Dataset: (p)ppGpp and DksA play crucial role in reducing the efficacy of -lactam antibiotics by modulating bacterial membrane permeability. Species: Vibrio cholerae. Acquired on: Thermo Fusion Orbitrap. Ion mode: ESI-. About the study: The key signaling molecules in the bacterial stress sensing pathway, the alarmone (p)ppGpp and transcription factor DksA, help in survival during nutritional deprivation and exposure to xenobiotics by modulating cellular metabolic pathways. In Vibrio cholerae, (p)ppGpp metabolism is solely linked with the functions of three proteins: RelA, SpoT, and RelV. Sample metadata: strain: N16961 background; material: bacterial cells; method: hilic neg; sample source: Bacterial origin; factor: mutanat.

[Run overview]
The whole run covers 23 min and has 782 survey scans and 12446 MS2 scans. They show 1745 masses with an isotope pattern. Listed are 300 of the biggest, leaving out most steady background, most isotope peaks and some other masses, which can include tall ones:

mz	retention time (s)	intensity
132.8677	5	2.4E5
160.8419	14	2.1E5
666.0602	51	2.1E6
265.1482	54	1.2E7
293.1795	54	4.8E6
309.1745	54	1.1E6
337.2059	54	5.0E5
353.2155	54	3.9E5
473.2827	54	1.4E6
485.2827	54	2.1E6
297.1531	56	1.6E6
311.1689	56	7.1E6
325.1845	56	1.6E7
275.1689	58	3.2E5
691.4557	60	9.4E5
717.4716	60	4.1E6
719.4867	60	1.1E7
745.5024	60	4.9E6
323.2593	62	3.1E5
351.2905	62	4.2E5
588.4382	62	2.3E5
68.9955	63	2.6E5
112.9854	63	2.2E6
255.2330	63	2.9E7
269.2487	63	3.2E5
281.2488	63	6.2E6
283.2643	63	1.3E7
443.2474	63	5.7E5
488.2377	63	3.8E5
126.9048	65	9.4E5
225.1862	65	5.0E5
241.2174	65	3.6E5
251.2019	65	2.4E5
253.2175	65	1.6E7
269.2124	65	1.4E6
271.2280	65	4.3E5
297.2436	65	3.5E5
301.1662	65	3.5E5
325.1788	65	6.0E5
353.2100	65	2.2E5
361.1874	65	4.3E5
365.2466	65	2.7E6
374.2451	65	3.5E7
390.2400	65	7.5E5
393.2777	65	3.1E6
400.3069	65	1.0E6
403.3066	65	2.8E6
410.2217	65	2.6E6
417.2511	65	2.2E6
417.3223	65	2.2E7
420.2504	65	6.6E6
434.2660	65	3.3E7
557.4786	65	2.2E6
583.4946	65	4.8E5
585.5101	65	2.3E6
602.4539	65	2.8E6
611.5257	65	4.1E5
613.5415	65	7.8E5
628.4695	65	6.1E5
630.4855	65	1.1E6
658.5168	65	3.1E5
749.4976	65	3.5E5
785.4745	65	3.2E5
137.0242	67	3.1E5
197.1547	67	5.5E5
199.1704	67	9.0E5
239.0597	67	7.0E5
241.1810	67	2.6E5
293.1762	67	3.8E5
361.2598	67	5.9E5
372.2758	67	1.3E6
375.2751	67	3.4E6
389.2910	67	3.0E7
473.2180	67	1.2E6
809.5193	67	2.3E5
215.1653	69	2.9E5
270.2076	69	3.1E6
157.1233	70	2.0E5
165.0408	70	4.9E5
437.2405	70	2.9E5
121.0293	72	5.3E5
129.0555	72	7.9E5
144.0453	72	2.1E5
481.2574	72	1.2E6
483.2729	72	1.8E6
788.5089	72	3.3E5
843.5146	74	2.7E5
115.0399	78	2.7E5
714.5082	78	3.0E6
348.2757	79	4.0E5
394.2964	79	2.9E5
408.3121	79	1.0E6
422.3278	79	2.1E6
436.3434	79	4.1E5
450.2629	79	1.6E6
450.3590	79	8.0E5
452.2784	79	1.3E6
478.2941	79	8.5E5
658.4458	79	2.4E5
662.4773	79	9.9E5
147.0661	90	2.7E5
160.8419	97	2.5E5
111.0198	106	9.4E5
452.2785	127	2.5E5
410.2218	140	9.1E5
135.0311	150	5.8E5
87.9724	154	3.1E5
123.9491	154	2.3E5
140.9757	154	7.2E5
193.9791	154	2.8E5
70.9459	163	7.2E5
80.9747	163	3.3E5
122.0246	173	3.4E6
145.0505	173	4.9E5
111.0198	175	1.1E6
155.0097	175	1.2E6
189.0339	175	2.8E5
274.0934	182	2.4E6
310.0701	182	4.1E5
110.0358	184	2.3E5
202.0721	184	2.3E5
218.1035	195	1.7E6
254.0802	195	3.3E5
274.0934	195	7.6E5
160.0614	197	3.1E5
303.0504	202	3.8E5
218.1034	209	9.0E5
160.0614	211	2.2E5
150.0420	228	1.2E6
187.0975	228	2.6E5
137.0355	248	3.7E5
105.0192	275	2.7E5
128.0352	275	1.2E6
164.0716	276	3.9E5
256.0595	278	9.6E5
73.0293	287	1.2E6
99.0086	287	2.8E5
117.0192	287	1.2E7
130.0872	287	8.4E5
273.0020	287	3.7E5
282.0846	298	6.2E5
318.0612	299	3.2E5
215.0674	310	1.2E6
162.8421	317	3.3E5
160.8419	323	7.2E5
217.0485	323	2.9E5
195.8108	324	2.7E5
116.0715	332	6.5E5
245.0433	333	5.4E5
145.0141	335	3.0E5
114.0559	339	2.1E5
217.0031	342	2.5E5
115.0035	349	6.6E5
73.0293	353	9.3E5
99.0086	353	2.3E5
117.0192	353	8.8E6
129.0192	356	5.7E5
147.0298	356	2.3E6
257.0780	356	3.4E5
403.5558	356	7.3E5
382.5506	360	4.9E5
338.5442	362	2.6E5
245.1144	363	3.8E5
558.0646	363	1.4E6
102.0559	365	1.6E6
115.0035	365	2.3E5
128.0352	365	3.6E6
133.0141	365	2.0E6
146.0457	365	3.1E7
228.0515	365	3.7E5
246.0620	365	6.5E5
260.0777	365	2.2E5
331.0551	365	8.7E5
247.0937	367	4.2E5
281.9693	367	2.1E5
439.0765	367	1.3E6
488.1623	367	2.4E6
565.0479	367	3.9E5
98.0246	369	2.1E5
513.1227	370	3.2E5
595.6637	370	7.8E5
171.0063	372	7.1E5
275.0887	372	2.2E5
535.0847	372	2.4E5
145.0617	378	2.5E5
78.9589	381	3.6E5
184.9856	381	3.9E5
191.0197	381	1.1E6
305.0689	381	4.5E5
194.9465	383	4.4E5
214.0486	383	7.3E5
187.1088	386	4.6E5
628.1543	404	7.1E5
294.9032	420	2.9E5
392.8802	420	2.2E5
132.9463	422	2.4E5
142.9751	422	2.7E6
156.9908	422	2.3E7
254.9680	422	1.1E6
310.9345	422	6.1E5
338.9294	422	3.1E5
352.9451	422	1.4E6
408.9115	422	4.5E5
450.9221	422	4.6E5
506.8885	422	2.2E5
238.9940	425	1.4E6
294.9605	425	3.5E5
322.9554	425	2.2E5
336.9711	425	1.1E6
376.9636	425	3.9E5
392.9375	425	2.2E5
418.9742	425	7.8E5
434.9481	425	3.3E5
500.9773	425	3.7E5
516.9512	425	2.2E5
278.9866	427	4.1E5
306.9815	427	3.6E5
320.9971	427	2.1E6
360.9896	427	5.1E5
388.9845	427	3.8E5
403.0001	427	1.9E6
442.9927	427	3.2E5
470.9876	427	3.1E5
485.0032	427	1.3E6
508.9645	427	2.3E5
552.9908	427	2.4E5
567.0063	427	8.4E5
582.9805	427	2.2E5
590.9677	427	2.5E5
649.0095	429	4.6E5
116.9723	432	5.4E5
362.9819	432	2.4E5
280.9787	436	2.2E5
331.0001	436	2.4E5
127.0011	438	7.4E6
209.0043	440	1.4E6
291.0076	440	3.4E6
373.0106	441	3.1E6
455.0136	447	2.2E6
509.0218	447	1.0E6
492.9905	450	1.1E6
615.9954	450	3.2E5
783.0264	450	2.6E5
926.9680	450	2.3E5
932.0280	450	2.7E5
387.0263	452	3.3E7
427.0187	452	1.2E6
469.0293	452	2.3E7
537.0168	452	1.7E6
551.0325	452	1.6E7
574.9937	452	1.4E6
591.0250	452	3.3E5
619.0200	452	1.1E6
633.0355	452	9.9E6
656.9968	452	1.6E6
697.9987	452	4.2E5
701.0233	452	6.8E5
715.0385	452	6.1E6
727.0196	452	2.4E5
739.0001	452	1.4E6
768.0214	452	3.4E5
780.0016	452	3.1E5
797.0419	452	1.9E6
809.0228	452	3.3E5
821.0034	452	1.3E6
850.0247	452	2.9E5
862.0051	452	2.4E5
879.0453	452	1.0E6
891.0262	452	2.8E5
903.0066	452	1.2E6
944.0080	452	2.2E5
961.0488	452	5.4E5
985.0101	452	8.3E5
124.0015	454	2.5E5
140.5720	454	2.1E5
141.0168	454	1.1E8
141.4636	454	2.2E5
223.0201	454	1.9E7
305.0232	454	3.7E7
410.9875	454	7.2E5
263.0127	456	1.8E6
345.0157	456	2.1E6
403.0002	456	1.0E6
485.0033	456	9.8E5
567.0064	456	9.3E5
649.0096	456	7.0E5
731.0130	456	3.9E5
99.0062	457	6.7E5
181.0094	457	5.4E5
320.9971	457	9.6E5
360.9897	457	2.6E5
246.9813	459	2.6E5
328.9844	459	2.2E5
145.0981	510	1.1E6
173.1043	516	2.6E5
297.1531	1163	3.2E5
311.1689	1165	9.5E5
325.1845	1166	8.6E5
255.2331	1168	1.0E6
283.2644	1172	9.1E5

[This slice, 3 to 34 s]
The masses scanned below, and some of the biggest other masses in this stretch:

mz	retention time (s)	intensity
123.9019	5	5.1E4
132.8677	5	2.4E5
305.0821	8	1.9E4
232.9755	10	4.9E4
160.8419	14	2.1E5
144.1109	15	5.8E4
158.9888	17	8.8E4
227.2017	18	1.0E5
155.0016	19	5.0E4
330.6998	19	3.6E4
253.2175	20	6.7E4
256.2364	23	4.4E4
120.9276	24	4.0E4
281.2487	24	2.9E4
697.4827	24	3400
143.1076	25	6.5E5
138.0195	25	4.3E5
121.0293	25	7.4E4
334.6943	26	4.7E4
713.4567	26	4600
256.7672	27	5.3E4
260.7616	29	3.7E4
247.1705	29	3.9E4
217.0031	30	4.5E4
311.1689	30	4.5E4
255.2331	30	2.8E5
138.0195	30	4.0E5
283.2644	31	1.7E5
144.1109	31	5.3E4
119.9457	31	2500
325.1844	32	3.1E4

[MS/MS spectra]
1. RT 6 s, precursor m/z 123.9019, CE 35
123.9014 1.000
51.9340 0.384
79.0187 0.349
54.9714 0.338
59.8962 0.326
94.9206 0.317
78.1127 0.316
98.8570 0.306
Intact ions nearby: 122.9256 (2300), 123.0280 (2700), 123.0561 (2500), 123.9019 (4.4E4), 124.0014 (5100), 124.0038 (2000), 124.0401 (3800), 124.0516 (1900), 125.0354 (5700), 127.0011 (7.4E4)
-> Likely inorganic or metal-containing ion. (p = 0.65)

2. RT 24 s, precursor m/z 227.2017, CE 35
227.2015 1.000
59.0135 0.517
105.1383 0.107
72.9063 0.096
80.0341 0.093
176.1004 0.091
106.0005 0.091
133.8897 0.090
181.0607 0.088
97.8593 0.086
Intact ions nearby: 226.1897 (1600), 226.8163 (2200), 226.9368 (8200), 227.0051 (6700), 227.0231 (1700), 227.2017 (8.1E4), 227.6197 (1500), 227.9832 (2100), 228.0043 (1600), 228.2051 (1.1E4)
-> Composition C14H27O2-; not identified further.

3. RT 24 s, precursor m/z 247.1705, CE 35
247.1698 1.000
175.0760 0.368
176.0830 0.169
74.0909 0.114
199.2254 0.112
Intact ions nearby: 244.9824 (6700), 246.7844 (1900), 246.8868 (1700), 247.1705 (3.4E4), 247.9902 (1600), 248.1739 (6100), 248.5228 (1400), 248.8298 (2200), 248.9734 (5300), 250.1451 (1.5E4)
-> Likely formula C16H24O2 ([M-H]-, ion C16H23O2-). (p = 0.87).
Ranked candidates for C16H24O2 [M-H]-:
2,5-bis(2-methylbutan-2-yl)cyclohexa-2,5-diene-1,4-dione, CCC(C)(C)C1=CC(=O)C(C(C)(C)CC)=CC1=O (18%)
Cc1cc(C(C)(C)CC(C)(C)C)cc(C=O)c1O (8%)
none of these (74%)

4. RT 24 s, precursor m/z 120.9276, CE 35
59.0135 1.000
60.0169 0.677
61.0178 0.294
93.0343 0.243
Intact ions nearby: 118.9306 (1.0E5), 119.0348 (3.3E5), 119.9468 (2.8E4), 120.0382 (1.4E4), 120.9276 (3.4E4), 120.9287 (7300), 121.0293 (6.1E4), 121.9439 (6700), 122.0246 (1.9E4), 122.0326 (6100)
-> No confident match or formula. The spectrum may be mixed.

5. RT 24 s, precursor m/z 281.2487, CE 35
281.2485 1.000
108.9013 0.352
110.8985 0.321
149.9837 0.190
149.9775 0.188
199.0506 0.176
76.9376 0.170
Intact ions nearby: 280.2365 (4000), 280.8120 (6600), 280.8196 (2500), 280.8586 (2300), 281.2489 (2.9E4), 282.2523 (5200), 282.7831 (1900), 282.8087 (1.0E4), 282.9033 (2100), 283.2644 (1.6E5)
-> Best ion formula, uncertain: C18H33O2-. Much of the strong signal is not assigned to this ion.

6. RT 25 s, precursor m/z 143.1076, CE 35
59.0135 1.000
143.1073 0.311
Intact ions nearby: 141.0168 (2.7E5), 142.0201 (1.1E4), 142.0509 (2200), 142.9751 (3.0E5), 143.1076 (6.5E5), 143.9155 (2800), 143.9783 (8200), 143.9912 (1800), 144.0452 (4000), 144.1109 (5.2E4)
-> Likely formula C8H16O2 ([M-H]-, ion C8H15O2-). (p = 0.75).
Ranked candidates for C8H16O2 [M-H]-:
Hexyl acetate, CCCCCCOC(C)=O (25%)
none of these (75%)

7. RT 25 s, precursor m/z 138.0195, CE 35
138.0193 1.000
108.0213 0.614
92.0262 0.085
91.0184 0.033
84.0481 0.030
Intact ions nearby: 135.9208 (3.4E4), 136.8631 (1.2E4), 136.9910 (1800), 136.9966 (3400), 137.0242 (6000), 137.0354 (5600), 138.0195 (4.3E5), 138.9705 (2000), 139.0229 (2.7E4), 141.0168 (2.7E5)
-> Likely formula C6H5NO3 ([M-H]-, ion C6H4NO3-).

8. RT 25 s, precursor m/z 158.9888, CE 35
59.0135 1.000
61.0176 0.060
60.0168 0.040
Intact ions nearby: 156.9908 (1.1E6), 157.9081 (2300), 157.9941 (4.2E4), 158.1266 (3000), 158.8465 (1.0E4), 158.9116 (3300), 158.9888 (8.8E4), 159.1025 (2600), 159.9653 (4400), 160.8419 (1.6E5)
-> Formula candidates: C3H8ClO3S- 0.09.

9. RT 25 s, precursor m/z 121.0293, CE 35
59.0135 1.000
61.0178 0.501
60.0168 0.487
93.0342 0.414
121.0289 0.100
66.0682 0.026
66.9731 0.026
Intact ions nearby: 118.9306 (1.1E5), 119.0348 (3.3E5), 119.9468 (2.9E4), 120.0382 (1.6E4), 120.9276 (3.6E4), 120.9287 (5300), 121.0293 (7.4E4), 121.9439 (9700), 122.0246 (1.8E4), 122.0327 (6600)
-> Neutral losses: CO to 93.0342. Likely formula C7H6O2 ([M-H]-, ion C7H5O2-).

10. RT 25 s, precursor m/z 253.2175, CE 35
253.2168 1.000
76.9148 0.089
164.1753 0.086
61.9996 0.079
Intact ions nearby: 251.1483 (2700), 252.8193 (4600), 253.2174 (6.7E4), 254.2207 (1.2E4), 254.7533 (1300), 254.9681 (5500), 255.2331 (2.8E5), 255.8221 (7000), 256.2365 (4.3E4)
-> Best ion formula, uncertain: C16H29O2-.

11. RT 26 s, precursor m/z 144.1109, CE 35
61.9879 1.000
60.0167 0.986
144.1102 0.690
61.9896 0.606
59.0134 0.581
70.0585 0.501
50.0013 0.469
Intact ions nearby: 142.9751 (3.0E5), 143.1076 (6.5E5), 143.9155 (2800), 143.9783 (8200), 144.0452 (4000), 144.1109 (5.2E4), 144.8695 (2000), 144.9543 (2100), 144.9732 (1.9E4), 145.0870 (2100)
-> Best ion formula, uncertain: C8H15O2-. The selected precursor is its M+1 isotope peak.

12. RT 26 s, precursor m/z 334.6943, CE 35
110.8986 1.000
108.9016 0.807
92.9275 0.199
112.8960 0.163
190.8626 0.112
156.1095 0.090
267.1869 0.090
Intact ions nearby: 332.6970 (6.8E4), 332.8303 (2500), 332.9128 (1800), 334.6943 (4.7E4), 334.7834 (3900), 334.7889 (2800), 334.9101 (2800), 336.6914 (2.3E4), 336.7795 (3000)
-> Likely inorganic or metal-containing ion. (p = 0.80)

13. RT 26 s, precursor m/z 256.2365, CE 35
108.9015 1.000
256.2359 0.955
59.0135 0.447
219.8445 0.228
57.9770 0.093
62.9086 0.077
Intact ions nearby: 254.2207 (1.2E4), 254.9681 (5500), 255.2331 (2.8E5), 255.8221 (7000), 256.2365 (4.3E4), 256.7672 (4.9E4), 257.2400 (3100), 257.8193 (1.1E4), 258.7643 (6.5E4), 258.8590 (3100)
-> Composition C16H31O2-; not identified further. The selected precursor is its M+1 isotope peak. The spectrum may be mixed.

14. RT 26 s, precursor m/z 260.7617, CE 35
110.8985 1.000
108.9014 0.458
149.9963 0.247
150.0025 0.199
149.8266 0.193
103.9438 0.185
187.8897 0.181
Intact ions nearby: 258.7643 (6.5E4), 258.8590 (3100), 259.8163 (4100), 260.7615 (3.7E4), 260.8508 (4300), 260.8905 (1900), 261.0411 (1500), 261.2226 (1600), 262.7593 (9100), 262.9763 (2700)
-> Likely inorganic or metal-containing ion. (p = 0.80)

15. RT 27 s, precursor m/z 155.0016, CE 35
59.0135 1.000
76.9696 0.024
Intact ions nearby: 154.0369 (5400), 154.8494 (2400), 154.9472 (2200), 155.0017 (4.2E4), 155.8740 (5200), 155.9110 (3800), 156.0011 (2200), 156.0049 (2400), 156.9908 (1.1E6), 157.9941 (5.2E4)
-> Formula candidates: C3H7O5S- 0.63. If right, neutral C3H8O5S, [M-H]-.

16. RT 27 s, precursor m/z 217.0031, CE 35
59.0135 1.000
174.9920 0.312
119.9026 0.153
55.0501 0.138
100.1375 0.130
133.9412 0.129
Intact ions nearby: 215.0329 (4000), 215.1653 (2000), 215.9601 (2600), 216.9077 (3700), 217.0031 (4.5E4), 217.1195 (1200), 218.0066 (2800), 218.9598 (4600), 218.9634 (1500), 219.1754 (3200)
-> Neutral losses: C2H2O to 174.9920. Formula candidates: C4H11O6P2- 0.15.

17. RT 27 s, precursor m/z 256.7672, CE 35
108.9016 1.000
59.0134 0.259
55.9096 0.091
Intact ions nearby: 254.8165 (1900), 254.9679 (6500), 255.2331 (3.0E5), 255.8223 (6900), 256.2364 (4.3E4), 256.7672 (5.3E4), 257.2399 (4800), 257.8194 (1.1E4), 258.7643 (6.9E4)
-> Likely inorganic or metal-containing ion. This scan alone may not settle the call. (p = 0.78)

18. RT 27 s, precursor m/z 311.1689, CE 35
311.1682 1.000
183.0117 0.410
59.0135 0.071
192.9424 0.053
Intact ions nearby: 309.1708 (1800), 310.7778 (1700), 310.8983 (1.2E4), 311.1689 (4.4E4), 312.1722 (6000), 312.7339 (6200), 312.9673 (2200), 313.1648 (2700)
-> Likely formula C17H28O3S ([M-H]-, ion C17H27O3S-). This scan alone may not settle the call. (p = 0.93).
Ranked candidates for C17H28O3S [M-H]-:
4-undecan-3-ylbenzenesulfonic acid, CCCCCCCCC(CC)c1ccc(S(=O)(=O)O)cc1 (12%)
4-undecan-6-ylbenzenesulfonic acid, CCCCCC(CCCCC)c1ccc(S(=O)(=O)O)cc1 (10%)
C11-LAS, CCCCCCC(CCCC)c1ccc(S(=O)(=O)O)cc1 (6%)
4-undecan-2-ylbenzenesulfonic acid, CCCCCCCCCC(C)c1ccc(S(=O)(=O)O)cc1 (6%)
none of these (66%)

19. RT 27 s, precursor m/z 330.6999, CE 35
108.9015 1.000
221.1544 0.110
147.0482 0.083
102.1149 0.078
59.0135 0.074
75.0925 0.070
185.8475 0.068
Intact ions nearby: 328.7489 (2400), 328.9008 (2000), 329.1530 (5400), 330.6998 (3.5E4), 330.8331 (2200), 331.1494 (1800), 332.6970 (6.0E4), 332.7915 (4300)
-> Likely inorganic or metal-containing ion. This scan alone may not settle the call. (p = 0.78)

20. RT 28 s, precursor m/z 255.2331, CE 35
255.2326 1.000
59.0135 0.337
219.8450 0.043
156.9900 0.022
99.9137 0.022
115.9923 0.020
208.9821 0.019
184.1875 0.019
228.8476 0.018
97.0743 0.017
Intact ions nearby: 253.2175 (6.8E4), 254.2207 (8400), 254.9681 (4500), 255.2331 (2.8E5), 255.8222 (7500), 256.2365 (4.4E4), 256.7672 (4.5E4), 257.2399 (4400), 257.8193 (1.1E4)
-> Likely formula C16H32O2 ([M-H]-, ion C16H31O2-). This scan alone may not settle the call. (p = 0.74).
Ranked candidates for C16H32O2 [M-H]-:
Tetradecyl acetate, CCCCCCCCCCCCCCOC(C)=O (11%)
tetradecan-2-yl acetate, CCCCCCCCCCCCC(C)OC(C)=O (4%)
none of these (85%)

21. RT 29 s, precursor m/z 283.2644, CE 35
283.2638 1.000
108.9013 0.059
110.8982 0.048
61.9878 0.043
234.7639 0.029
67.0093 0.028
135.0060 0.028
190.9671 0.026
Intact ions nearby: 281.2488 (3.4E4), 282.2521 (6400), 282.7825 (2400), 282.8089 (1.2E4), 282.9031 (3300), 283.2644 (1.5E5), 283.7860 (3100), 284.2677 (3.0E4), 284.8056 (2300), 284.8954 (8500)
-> Best ion formula, uncertain: C18H35O2-.

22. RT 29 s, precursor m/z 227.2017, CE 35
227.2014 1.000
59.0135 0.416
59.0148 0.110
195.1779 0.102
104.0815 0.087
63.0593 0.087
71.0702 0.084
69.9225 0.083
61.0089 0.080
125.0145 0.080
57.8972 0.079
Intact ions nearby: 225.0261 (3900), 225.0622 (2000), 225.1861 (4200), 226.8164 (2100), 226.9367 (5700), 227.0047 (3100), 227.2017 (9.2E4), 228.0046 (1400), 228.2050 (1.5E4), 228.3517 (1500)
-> Likely formula C14H28O2 ([M-H]-, ion C14H27O2-).

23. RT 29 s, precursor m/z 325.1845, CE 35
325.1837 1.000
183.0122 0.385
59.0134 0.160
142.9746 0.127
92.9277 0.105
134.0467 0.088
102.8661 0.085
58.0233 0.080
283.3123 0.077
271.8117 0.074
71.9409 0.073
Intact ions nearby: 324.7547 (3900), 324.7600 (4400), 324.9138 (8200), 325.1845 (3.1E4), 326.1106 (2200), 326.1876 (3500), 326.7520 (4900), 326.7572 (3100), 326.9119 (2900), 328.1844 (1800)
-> Best ion formula, uncertain: C18H29O3S-. This scan alone may not settle the call.

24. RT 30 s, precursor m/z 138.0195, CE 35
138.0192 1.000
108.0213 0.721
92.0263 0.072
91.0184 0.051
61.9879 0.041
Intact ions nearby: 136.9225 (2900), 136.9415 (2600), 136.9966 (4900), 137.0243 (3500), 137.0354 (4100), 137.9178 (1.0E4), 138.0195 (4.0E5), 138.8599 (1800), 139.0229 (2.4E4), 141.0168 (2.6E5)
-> Likely formula C6H5NO3 ([M-H]-, ion C6H4NO3-).

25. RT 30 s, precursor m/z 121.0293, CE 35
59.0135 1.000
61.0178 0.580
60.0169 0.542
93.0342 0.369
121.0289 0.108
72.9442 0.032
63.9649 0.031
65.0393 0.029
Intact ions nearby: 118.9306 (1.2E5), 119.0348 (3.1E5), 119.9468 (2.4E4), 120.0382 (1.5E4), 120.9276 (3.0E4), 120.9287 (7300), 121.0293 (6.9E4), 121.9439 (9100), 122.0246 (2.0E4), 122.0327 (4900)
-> Neutral losses: CO to 93.0342. Likely formula C7H6O2 ([M-H]-, ion C7H5O2-).

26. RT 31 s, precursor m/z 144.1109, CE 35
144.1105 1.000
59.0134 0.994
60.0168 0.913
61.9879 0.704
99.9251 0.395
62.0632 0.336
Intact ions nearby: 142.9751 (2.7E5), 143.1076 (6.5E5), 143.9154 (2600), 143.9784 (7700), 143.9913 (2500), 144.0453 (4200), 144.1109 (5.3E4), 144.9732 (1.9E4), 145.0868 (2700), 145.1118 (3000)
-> Composition C8H15O2-; not identified further. The selected precursor is its M+1 isotope peak.

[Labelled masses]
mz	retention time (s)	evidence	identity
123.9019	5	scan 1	probably an inorganic or metal-containing ion
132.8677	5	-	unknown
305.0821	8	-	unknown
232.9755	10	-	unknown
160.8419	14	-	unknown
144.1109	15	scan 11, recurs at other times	perhaps an isotope peak of C8H15O2- (perhaps background, or a peak's tail)
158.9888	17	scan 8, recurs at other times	unknown (perhaps background, or a peak's tail)
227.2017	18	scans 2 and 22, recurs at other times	probably C14H28O2 [M-H]- (perhaps background, or a peak's tail)
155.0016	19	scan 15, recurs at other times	unknown (perhaps background, or a peak's tail)
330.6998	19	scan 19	probably an inorganic or metal-containing ion
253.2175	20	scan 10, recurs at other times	tentatively C16H29O2- (perhaps background, or a peak's tail)
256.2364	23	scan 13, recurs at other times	perhaps an isotope peak of C16H31O2- (perhaps background, or a peak's tail)
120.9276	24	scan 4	unknown
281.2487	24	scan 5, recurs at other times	tentatively C18H33O2- (the spectrum may be mixed) (perhaps background, or a peak's tail)
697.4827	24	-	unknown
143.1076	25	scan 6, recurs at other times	probably C8H16O2 [M-H]- (perhaps background, or a peak's tail)
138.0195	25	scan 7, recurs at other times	probably C6H5NO3 [M-H]- (perhaps background, or a peak's tail)
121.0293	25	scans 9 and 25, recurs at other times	probably C7H6O2 [M-H]- (perhaps background, or a peak's tail)
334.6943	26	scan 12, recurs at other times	probably an inorganic or metal-containing ion (perhaps background, or a peak's tail)
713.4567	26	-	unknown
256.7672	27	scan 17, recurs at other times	probably an inorganic or metal-containing ion (perhaps background, or a peak's tail)
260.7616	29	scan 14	probably an inorganic or metal-containing ion
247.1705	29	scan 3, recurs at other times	probably C16H24O2 [M-H]- (perhaps background, or a peak's tail)
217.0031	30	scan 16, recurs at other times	unknown (perhaps background, or a peak's tail)
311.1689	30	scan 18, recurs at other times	probably C17H28O3S [M-H]- (perhaps background, or a peak's tail)
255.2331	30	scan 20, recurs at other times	probably C16H32O2 [M-H]- (perhaps background, or a peak's tail)
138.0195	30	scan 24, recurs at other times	probably C6H5NO3 [M-H]- (perhaps background, or a peak's tail)
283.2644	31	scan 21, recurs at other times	tentatively C18H35O2- (perhaps background, or a peak's tail)
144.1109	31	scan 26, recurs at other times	perhaps an isotope peak of C8H15O2- (perhaps background, or a peak's tail)
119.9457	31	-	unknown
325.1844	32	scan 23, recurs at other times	tentatively C18H29O3S- (perhaps background, or a peak's tail)